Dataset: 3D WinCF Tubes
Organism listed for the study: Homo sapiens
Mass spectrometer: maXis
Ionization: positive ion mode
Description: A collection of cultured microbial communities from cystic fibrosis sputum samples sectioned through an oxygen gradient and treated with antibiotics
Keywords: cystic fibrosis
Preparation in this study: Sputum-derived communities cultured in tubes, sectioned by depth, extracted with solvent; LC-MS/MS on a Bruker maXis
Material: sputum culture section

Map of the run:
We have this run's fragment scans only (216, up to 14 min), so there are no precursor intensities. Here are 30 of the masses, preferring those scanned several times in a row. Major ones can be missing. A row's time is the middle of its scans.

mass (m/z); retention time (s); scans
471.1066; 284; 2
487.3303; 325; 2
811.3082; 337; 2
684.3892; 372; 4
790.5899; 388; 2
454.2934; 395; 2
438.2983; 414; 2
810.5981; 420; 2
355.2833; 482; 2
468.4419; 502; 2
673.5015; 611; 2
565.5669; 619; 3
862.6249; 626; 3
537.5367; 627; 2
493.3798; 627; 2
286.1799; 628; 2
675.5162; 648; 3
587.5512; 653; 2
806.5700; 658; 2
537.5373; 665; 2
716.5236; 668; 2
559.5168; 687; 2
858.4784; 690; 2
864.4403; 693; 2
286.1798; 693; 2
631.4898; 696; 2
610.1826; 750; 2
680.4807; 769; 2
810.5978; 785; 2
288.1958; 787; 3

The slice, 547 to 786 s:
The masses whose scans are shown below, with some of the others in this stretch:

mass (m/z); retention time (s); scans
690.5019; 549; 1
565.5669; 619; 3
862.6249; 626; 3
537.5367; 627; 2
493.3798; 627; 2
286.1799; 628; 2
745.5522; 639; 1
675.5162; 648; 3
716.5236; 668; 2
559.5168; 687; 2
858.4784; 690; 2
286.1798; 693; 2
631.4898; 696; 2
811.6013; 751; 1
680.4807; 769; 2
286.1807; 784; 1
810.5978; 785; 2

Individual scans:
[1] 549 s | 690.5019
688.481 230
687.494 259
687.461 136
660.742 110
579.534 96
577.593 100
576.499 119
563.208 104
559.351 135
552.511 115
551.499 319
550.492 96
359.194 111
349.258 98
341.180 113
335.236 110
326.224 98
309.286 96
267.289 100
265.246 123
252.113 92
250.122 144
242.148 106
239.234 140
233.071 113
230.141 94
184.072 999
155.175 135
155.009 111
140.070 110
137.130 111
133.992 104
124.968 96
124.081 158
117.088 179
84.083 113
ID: Tentatively the lipid PC 29:1 (C37H72NO8P, [M+H]+).
Peak assignments: 576.499 = C36H66NO4+; 551.499 = C35H67O4+ (loss of C2H6NO4P); 550.492 = C31H69NO4P+ (loss of C6H4O4); 250.122 = C17H16NO+; 155.009 = C3H8O5P+; 140.070 = C7H10NO2+

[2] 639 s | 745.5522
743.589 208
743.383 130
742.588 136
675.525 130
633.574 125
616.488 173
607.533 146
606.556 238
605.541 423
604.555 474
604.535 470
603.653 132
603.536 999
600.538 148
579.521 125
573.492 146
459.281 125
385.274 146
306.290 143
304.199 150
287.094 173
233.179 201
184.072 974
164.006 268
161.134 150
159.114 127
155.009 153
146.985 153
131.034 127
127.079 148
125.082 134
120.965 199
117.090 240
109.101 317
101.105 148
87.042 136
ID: Losses from the precursor: C2H8NO4P to 604.535. Low-mass fragments fit 109.101 C8H13+.

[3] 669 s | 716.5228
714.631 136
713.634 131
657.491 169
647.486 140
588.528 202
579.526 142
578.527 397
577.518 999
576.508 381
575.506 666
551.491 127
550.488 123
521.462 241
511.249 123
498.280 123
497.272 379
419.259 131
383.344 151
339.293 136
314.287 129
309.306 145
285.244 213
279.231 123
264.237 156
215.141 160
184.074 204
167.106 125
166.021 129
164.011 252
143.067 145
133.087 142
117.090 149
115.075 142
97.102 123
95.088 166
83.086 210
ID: Best ion formula, uncertain: C39H75NO8P+.
Peak assignments: 577.518 = C37H69O4+ (loss of C2H6NO4P); 576.508 = C33H71NO4P+ (loss of C6H4O4); 575.506 = C37H67O4+ (loss of C2H8NO4P); 279.231 = C18H31O2+; 215.141 = C15H19O+; 167.106 = C10H15O2+; 117.090 = C6H13O2+; 115.075 = C6H11O2+; 97.102 = C7H13+; 83.086 = C6H11+

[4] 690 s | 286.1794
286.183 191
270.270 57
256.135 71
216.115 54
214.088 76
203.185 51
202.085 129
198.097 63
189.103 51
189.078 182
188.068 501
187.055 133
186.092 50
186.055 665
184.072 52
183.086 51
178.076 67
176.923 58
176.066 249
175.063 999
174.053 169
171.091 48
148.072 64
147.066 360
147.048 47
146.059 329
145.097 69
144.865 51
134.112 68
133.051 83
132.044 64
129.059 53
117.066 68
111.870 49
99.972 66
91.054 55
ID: Likely formula C18H23NO2 ([M+H]+, ion C18H24NO2+).
Peak assignments: 202.085 = C12H12NO2+ (loss of C6H12); 186.092 = C12H12NO+ (loss of C6H12O); 186.055 = C11H8NO2+ (loss of C7H16); 146.059 = C9H8NO+ (loss of C9H16O); 132.044 = C8H6NO+ (loss of C10H18O); 91.054 = C7H7+ (loss of C11H17NO2)

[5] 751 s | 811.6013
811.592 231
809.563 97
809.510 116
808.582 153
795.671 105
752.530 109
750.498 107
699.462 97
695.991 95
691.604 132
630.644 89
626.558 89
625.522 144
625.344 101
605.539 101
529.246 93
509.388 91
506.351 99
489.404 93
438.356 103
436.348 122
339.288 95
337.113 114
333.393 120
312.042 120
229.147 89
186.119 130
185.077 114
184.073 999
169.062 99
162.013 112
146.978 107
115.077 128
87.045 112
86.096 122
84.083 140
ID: Best ion formula, uncertain: C46H85NO8P+. The selected precursor is its M+1 isotope peak.

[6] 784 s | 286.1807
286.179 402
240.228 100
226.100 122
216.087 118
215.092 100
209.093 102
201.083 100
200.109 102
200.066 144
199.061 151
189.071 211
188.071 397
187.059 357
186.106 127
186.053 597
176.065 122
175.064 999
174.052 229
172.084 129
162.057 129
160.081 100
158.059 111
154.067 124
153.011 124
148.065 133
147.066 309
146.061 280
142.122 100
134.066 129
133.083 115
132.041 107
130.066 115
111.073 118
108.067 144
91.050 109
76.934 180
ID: Likely formula C18H23NO2 ([M+H]+, ion C18H24NO2+). Much of the strong signal is not assigned to this ion.

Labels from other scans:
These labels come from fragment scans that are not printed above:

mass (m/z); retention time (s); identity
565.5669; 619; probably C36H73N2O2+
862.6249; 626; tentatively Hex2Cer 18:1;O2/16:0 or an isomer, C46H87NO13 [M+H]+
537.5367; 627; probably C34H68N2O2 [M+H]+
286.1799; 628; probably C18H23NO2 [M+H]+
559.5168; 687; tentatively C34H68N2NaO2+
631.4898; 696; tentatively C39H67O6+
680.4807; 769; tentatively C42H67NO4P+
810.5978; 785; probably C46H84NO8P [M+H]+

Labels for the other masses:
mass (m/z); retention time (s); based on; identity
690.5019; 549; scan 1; tentatively PC 29:1, C37H72NO8P [M+H]+
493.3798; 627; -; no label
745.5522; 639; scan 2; no label
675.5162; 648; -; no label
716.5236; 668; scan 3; tentatively C39H75NO8P+
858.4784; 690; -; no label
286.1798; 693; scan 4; probably C18H23NO2 [M+H]+
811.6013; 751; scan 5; perhaps an isotope peak of C46H85NO8P+
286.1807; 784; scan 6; probably C18H23NO2 [M+H]+ (the spectrum may be mixed)